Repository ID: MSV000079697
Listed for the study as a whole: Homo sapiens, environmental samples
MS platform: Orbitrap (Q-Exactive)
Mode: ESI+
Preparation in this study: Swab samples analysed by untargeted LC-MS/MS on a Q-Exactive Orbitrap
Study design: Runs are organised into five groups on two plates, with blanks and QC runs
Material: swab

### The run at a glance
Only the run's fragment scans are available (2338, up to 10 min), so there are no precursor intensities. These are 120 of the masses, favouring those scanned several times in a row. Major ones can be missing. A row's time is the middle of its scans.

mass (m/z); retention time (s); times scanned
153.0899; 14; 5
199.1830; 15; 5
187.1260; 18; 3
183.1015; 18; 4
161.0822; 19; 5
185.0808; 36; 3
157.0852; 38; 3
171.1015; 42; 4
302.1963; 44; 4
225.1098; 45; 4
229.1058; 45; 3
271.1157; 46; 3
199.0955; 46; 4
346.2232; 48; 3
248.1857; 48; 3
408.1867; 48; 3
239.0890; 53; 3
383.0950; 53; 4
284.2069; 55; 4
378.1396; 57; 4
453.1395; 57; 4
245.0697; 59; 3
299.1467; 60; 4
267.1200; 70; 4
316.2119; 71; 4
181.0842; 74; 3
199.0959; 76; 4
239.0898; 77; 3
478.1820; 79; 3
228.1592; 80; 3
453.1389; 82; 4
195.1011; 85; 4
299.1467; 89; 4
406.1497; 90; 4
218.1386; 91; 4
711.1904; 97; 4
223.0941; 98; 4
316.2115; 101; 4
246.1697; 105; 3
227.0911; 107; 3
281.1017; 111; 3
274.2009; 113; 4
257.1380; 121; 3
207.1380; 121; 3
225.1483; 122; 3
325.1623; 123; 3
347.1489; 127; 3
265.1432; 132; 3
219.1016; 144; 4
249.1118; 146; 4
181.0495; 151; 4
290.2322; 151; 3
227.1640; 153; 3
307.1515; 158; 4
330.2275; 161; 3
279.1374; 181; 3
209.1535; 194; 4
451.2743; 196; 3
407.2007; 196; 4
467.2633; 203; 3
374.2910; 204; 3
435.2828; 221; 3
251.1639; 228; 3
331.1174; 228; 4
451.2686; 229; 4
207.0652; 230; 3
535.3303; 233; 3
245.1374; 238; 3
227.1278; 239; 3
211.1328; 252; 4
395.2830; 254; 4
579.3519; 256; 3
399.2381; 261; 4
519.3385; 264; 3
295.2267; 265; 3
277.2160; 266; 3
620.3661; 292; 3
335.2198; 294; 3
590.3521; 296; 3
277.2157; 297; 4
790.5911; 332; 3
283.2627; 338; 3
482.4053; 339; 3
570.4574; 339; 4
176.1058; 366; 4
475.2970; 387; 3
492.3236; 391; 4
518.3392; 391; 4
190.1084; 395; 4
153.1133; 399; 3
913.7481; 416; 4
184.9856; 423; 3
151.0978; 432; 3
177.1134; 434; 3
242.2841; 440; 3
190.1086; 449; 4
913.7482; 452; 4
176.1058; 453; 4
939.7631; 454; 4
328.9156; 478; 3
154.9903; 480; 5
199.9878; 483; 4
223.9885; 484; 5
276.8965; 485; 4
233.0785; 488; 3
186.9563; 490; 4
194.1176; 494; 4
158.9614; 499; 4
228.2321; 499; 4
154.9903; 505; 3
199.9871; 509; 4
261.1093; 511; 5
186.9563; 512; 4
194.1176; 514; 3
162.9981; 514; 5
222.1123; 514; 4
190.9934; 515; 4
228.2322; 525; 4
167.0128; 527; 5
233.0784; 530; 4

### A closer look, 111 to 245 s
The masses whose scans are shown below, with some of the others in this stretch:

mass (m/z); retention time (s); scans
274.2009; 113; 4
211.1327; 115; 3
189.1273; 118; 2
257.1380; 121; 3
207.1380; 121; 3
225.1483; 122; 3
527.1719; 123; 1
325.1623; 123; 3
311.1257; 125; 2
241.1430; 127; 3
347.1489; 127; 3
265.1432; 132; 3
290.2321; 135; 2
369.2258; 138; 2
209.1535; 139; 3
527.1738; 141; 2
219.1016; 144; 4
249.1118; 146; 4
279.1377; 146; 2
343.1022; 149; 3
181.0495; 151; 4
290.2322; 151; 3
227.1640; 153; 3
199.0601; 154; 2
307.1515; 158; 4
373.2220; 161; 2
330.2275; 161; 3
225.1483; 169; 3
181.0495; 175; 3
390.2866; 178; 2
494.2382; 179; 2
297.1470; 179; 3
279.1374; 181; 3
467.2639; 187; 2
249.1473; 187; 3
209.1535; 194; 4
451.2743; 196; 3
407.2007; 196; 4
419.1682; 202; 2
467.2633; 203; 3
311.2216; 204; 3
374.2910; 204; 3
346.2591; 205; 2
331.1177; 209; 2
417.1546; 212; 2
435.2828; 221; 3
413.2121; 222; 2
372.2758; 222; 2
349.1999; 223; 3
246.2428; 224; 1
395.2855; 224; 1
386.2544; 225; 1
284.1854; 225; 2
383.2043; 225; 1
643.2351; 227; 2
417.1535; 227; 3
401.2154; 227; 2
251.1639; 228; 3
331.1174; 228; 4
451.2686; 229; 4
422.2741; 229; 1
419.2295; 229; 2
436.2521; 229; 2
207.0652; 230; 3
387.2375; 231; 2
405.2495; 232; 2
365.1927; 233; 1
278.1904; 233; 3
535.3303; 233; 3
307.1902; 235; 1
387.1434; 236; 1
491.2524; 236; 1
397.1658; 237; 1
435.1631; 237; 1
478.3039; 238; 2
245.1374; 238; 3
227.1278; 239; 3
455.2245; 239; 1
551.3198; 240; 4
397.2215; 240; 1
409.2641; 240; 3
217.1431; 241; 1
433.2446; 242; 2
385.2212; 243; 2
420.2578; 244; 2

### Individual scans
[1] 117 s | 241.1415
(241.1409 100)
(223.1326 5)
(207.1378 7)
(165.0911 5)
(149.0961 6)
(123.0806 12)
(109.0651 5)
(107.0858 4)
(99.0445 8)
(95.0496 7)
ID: Tentative composition C11H22NaO4+. A better scan would help confirm this.
Assigned peaks: m/z 95.0496 C6H7O+; m/z 99.0445 C5H7O2+; m/z 107.0858 C8H11+; m/z 109.0651 C7H9O+; m/z 241.1409 precursor

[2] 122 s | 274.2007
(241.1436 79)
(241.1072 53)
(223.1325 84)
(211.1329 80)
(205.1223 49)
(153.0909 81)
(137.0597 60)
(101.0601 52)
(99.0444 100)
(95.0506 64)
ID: Tentative composition C14H28NO4+. A better scan would help confirm this. Much of the strong signal is not assigned to this ion.

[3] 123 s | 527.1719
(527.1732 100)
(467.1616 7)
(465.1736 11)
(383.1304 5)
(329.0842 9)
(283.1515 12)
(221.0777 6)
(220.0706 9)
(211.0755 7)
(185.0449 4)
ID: C22H32NaO13+; most likely C22H32O13 as [M+Na]+. No structure assigned.
Candidates for C22H32O13 [M+Na]+, with the chance of each: COc1cc(CC(O)CO)ccc1OC1OC(COC(=O)CC(C)(O)CC(=O)O)C(O)C(O)C1O (in silico): 0.10; other: 0.90
Assigned peaks: m/z 185.0449 C8H9O5+; m/z 211.0755 C14H11O2+; m/z 220.0706 C10H13NaO4+•; m/z 283.1515 C13H24NaO5+; m/z 329.0842 C12H18NaO9+; m/z 383.1304 C16H24NaO9+; m/z 465.1736 C21H30NaO10+ (loss of CH2O3); m/z 527.1732 precursor

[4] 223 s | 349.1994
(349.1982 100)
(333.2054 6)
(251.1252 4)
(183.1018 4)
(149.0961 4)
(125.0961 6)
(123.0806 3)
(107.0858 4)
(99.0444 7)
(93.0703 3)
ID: Candidate ion formulas, none certain: C20H29O5+ 0.35. By mass alone: 107.0858 C8H11+, 99.0444 C5H7O2+, 93.0703 C7H9+.

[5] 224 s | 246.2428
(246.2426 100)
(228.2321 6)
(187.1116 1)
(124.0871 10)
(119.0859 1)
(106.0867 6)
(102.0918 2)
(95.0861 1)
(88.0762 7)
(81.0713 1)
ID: Ion formula C14H32NO2+; adduct and structure open.
Assigned peaks: m/z 95.0861 C7H11+; m/z 228.2321 C14H30NO+ (loss of H2O); m/z 246.2426 precursor

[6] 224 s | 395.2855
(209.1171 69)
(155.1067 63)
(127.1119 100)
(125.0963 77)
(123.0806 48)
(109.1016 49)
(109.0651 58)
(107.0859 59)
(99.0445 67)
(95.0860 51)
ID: By mass alone: 155.1067 C9H15O2+, 127.1119 C8H15O+, 109.1016 C8H13+, 109.0651 C7H9O+, 107.0859 C8H11+, 99.0445 C5H7O2+, 95.0860 C7H11+.

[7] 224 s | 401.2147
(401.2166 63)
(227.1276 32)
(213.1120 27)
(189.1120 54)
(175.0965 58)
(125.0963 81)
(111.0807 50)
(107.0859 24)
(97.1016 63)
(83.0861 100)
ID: Tentative composition C20H33O8+.
Assigned peaks: m/z 83.0861 C6H11+; m/z 97.1016 C7H13+; m/z 107.0859 C8H11+; m/z 111.0807 C7H11O+; m/z 175.0965 C8H15O4+; m/z 189.1120 C9H17O4+; m/z 213.1120 C11H17O4+; m/z 227.1276 C12H19O4+; m/z 401.2166 precursor

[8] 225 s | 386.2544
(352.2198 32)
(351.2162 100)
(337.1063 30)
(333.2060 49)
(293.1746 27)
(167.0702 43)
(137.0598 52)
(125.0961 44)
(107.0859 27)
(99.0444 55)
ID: Ion formula C20H36NO6+; adduct and structure open. A better scan would help confirm this.
Assigned peaks: m/z 99.0444 C5H7O2+; m/z 107.0859 C8H11+; m/z 137.0598 C8H9O2+; m/z 167.0702 C9H11O3+; m/z 293.1746 C17H25O4+; m/z 333.2060 C20H29O4+ (loss of 2 H2O + NH3); m/z 351.2162 C20H31O5+ (loss of H2O + NH3)

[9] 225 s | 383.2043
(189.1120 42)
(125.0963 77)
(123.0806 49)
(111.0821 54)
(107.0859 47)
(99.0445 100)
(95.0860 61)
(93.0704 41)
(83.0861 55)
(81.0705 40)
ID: By mass alone: 107.0859 C8H11+, 99.0445 C5H7O2+, 95.0860 C7H11+, 93.0704 C7H9+, 83.0861 C6H11+, 81.0705 C6H9+.

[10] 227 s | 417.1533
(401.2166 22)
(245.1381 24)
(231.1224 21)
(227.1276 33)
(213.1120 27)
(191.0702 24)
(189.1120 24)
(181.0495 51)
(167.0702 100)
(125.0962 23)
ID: Tentative composition C22H25O8+.
Assigned peaks: m/z 167.0702 C9H11O3+; m/z 181.0495 C9H9O4+; m/z 189.1120 C9H17O4+; m/z 191.0702 C11H11O3+; m/z 213.1120 C11H17O4+; m/z 227.1276 C12H19O4+; m/z 231.1224 C11H19O5+

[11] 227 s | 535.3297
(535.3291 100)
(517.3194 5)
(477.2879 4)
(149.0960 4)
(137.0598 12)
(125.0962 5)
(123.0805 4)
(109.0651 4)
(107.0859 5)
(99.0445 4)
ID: Candidate ion formulas, none certain: C27H51O8S+ 0.49; C29H48N2O5P+ 0.41. Mass differences fit H2O to 517.3194. By mass alone: 109.0651 C7H9O+, 107.0859 C8H11+, 99.0445 C5H7O2+.

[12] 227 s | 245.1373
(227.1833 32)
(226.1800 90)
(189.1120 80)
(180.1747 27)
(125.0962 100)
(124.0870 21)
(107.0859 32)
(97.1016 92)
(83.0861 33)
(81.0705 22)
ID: By mass alone: 124.0870 C6H10N3+, 107.0859 C8H11+, 97.1016 C7H13+, 83.0861 C6H11+, 81.0705 C6H9+.

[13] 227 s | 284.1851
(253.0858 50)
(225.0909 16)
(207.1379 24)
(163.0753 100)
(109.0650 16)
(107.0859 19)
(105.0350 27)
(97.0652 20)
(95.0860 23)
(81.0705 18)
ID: C15H26NO4+; most likely C15H22O4 as [M+NH4]+. No structure assigned.
Assigned peaks: m/z 81.0705 C6H9+; m/z 95.0860 C7H11+; m/z 97.0652 C6H9O+; m/z 107.0859 C8H11+; m/z 109.0650 C7H9O+; m/z 207.1379 C13H19O2+ (loss of C2H7NO2)

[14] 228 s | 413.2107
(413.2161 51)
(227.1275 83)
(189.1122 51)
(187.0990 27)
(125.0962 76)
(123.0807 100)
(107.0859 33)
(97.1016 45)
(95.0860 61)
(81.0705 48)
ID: Candidate ion formulas, none certain: C20H33N2O5S+ 0.29. By mass alone: 107.0859 C8H11+, 97.1016 C7H13+, 95.0860 C7H11+, 81.0705 C6H9+.

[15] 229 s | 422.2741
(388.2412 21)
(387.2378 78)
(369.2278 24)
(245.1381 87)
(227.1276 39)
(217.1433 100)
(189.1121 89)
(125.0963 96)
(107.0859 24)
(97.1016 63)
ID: Tentative composition C20H40NO8+.
Assigned peaks: m/z 97.1016 C7H13+; m/z 107.0859 C8H11+; m/z 189.1121 C9H17O4+; m/z 217.1433 C11H21O4+; m/z 227.1276 C12H19O4+; m/z 245.1381 C12H21O5+; m/z 369.2278 C20H33O6+ (loss of 2 H2O + NH3); m/z 387.2378 C20H35O7+ (loss of H2O + NH3)

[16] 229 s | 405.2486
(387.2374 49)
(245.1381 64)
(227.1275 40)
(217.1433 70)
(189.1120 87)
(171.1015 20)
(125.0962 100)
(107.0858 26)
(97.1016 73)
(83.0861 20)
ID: Tentative composition C20H37O8+.
Assigned peaks: m/z 83.0861 C6H11+; m/z 97.1016 C7H13+; m/z 107.0858 C8H11+; m/z 171.1015 C9H15O3+; m/z 189.1120 C9H17O4+; m/z 217.1433 C11H21O4+; m/z 227.1275 C12H19O4+; m/z 245.1381 C12H21O5+; m/z 387.2374 C20H35O7+ (loss of H2O)

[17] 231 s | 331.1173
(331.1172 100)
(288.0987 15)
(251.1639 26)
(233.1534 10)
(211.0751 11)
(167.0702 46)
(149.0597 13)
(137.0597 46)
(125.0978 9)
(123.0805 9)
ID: C18H19O6+; most likely C18H18O6 as [M+H]+. No structure assigned.
Assigned peaks: m/z 137.0597 C8H9O2+; m/z 149.0597 C9H9O2+; m/z 167.0702 C9H11O3+; m/z 211.0751 C14H11O2+; m/z 288.0987 C16H16O5+•; m/z 331.1172 precursor

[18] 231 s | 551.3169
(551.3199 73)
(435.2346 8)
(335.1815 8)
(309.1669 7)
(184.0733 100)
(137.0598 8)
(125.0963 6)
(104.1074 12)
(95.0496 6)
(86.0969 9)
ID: By mass alone: 104.1074 C5H14NO+, 95.0496 C6H7O+, 86.0969 C5H12N+.

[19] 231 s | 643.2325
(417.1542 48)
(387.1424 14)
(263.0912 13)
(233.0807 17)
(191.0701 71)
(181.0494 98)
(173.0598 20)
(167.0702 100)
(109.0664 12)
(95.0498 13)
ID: By mass alone: 95.0498 C6H7O+.

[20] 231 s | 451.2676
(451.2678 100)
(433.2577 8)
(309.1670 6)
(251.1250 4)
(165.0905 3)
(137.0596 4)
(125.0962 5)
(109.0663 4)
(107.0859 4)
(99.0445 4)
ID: Candidate ion formulas, none certain: C23H40NaO7+ 0.12. Mass differences fit H2O to 433.2577. By mass alone: 107.0859 C8H11+, 99.0445 C5H7O2+.

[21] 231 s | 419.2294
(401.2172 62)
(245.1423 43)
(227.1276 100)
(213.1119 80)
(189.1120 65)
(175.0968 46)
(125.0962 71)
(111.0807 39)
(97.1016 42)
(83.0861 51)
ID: Tentative composition C20H35O9+.
Assigned peaks: m/z 83.0861 C6H11+; m/z 97.1016 C7H13+; m/z 111.0807 C7H11O+; m/z 175.0968 C8H15O4+; m/z 189.1120 C9H17O4+; m/z 213.1119 C11H17O4+; m/z 227.1276 C12H19O4+; m/z 401.2172 C20H33O8+ (loss of H2O)

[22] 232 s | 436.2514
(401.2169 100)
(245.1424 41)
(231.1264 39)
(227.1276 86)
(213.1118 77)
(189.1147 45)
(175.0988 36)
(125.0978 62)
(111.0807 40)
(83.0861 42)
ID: Tentative composition C20H38NO9+.
Assigned peaks: m/z 83.0861 C6H11+; m/z 111.0807 C7H11O+; m/z 175.0988 C11H13NO+•; m/z 189.1147 C12H15NO+•; m/z 213.1118 C11H17O4+; m/z 227.1276 C12H19O4+; m/z 231.1264 C14H17NO2+•; m/z 401.2169 C20H33O8+ (loss of H2O + NH3)

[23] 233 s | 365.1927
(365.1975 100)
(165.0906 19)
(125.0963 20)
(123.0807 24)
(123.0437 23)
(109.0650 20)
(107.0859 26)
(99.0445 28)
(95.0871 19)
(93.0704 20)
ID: Tentative composition C20H29O6+.
Assigned peaks: m/z 93.0704 C7H9+; m/z 99.0445 C5H7O2+; m/z 107.0859 C8H11+; m/z 109.0650 C7H9O+; m/z 123.0437 C7H7O2+; m/z 165.0906 C10H13O2+; m/z 365.1975 precursor

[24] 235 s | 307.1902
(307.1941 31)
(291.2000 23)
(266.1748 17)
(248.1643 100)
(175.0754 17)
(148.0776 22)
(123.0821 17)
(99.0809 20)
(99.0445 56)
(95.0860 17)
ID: Tentative composition C18H27O4+.
Assigned peaks: m/z 95.0860 C7H11+; m/z 99.0445 C5H7O2+; m/z 99.0809 C6H11O+; m/z 175.0754 C11H11O2+; m/z 307.1941 precursor

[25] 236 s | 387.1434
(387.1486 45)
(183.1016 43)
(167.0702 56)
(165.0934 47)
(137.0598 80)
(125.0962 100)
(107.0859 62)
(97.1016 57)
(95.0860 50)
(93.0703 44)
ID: Tentative composition C21H23O7+. A better scan would help confirm this.
Assigned peaks: m/z 93.0703 C7H9+; m/z 95.0860 C7H11+; m/z 97.1016 C7H13+; m/z 107.0859 C8H11+; m/z 137.0598 C8H9O2+; m/z 167.0702 C9H11O3+; m/z 183.1016 C10H15O3+; m/z 387.1486 precursor

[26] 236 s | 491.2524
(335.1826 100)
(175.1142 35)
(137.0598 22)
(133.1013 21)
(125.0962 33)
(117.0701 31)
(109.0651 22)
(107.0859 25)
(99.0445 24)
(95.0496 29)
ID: By mass alone: 117.0701 C9H9+, 109.0651 C7H9O+, 107.0859 C8H11+, 99.0445 C5H7O2+, 95.0496 C6H7O+.

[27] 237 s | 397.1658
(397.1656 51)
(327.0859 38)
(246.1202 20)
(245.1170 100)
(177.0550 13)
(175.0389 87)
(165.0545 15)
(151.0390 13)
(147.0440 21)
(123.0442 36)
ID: Tentative composition C23H25O6+.
Assigned peaks: m/z 123.0442 C7H7O2+; m/z 147.0440 C9H7O2+; m/z 151.0390 C8H7O3+; m/z 165.0545 C9H9O3+; m/z 175.0389 C10H7O3+; m/z 177.0550 C10H9O3+; m/z 245.1170 C15H17O3+; m/z 327.0859 C18H15O6+ (loss of C5H10); m/z 397.1656 precursor

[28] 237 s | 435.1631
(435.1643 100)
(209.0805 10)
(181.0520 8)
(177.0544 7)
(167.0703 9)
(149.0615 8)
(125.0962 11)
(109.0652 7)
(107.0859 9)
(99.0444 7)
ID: Tentative composition C22H27O9+. This ion alone may not settle the call.
Assigned peaks: m/z 99.0444 C5H7O2+; m/z 107.0859 C8H11+; m/z 109.0652 C7H9O+; m/z 167.0703 C9H11O3+; m/z 177.0544 C10H9O3+; m/z 209.0805 C11H13O4+; m/z 435.1643 precursor

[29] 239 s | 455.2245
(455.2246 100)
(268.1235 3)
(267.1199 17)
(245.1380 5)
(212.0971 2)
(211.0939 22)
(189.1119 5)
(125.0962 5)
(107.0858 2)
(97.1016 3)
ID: Tentative composition C21H36NaO9+.
Assigned peaks: m/z 97.1016 C7H13+; m/z 107.0858 C8H11+; m/z 189.1119 C9H17O4+; m/z 211.0939 C9H16NaO4+; m/z 245.1380 C12H21O5+; m/z 267.1199 C12H20NaO5+; m/z 455.2246 precursor

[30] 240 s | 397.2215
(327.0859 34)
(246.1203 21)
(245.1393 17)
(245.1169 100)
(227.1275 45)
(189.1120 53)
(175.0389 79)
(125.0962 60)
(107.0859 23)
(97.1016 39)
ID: Tentative composition C21H33O7+. This ion alone may not settle the call.
Assigned peaks: m/z 97.1016 C7H13+; m/z 107.0859 C8H11+; m/z 175.0389 C10H7O3+; m/z 189.1120 C9H17O4+; m/z 227.1275 C12H19O4+; m/z 245.1393 C12H21O5+

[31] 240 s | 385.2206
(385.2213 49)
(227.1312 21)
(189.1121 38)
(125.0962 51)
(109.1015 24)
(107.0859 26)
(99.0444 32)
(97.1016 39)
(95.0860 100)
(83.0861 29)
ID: Tentative composition C20H33O7+. This ion alone may not settle the call.
Assigned peaks: m/z 83.0861 C6H11+; m/z 95.0860 C7H11+; m/z 97.1016 C7H13+; m/z 99.0444 C5H7O2+; m/z 107.0859 C8H11+; m/z 109.1015 C8H13+; m/z 189.1121 C9H17O4+; m/z 385.2213 precursor

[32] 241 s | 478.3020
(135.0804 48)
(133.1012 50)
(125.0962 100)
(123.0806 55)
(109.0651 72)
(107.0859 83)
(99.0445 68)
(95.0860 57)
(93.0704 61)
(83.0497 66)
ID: Tentative composition C23H44NO9+.
Assigned peaks: m/z 83.0497 C5H7O+; m/z 93.0704 C7H9+; m/z 95.0860 C7H11+; m/z 99.0445 C5H7O2+; m/z 107.0859 C8H11+; m/z 109.0651 C7H9O+

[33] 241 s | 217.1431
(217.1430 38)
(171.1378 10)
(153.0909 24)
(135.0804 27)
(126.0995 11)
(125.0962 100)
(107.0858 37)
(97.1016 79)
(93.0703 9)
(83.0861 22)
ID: Tentatively azelaic acid monoethyl ester, CCOC(=O)CCCCCCCC(=O)O (C11H20O4, [M+H]+).
Candidates for C11H20O4 [M+H]+, with the chance of each: azelaic acid monoethyl ester, CCOC(=O)CCCCCCCC(=O)O: 0.55; Undecanedioic acid, O=C(O)CCCCCCCCCC(=O)O: 0.03; other: 0.42
Assigned peaks: m/z 83.0861 C6H11+; m/z 93.0703 C7H9+; m/z 97.1016 C7H13+; m/z 107.0858 C8H11+; m/z 171.1378 C10H19O2+ (loss of CH2O2); m/z 217.1430 precursor

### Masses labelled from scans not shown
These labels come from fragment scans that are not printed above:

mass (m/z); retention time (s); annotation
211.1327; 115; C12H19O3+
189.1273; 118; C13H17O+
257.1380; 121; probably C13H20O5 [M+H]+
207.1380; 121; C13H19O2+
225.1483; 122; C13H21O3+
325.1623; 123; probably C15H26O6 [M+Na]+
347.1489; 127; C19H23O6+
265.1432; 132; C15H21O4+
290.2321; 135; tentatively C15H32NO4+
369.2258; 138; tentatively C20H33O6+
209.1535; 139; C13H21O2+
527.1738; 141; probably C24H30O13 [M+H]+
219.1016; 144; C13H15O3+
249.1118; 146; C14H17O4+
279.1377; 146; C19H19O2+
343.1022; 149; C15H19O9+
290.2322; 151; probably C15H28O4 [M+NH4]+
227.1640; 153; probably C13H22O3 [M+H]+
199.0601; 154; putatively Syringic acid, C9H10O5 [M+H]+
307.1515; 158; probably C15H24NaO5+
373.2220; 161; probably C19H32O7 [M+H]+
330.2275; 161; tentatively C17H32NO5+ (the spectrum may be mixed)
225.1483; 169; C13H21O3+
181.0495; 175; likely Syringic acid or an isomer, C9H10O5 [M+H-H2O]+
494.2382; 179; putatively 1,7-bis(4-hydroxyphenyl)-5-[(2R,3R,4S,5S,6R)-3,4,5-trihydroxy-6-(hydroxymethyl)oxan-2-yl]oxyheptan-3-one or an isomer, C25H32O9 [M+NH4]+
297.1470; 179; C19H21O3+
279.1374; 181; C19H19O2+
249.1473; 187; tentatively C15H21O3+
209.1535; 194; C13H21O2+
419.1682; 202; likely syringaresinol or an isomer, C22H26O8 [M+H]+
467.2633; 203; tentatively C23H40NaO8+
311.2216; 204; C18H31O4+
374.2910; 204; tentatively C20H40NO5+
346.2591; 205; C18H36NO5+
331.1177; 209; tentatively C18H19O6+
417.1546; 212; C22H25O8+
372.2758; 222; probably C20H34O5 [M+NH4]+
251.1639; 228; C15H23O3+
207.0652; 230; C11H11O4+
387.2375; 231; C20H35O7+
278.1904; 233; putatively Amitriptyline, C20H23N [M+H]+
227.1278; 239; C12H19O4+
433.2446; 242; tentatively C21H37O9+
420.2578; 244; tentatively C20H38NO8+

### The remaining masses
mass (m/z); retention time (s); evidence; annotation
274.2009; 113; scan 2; tentatively C14H28NO4+ (the spectrum may be mixed)
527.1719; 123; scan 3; probably C22H32O13 [M+Na]+
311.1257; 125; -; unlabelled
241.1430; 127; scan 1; tentatively C11H22NaO4+
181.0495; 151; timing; probably [M+H-H2O]+ of the molecule that gives 199.0601 (putatively Syringic acid)
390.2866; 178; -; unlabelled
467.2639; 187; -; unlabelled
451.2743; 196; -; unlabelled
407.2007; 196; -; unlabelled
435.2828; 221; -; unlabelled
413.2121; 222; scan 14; unlabelled
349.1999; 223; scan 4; unlabelled
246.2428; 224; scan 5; C14H32NO2+
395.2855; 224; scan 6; unlabelled
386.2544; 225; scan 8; probably C20H36NO6+
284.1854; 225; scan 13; probably C15H22O4 [M+NH4]+
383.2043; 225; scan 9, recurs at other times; unlabelled (perhaps background, or a peak's tail)
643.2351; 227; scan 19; unlabelled
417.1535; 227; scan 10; tentatively C22H25O8+
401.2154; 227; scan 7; tentatively C20H33O8+
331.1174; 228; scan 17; probably C18H18O6 [M+H]+
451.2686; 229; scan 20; unlabelled
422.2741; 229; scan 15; tentatively C20H40NO8+
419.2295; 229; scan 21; tentatively C20H35O9+
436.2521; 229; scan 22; tentatively C20H38NO9+
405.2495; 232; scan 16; tentatively C20H37O8+
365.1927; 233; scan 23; tentatively C20H29O6+
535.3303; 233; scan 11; unlabelled
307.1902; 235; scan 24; tentatively C18H27O4+
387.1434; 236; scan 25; tentatively C21H23O7+
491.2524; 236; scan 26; unlabelled
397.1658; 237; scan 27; tentatively C23H25O6+
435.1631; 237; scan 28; tentatively C22H27O9+
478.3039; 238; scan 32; tentatively C23H44NO9+
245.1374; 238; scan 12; unlabelled
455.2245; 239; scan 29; tentatively C21H36NaO9+
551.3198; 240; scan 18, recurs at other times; unlabelled (perhaps background, or a peak's tail)
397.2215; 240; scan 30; tentatively C21H33O7+
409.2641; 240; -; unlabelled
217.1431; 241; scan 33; tentatively azelaic acid monoethyl ester, C11H20O4 [M+H]+
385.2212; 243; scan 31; tentatively C20H33O7+

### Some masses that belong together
- At 154 s, 2 masses probably come from one molecule, putatively Syringic acid (C9H10O5): 199.0601 [M+H]+ and 181.0495 [M+H-H2O]+.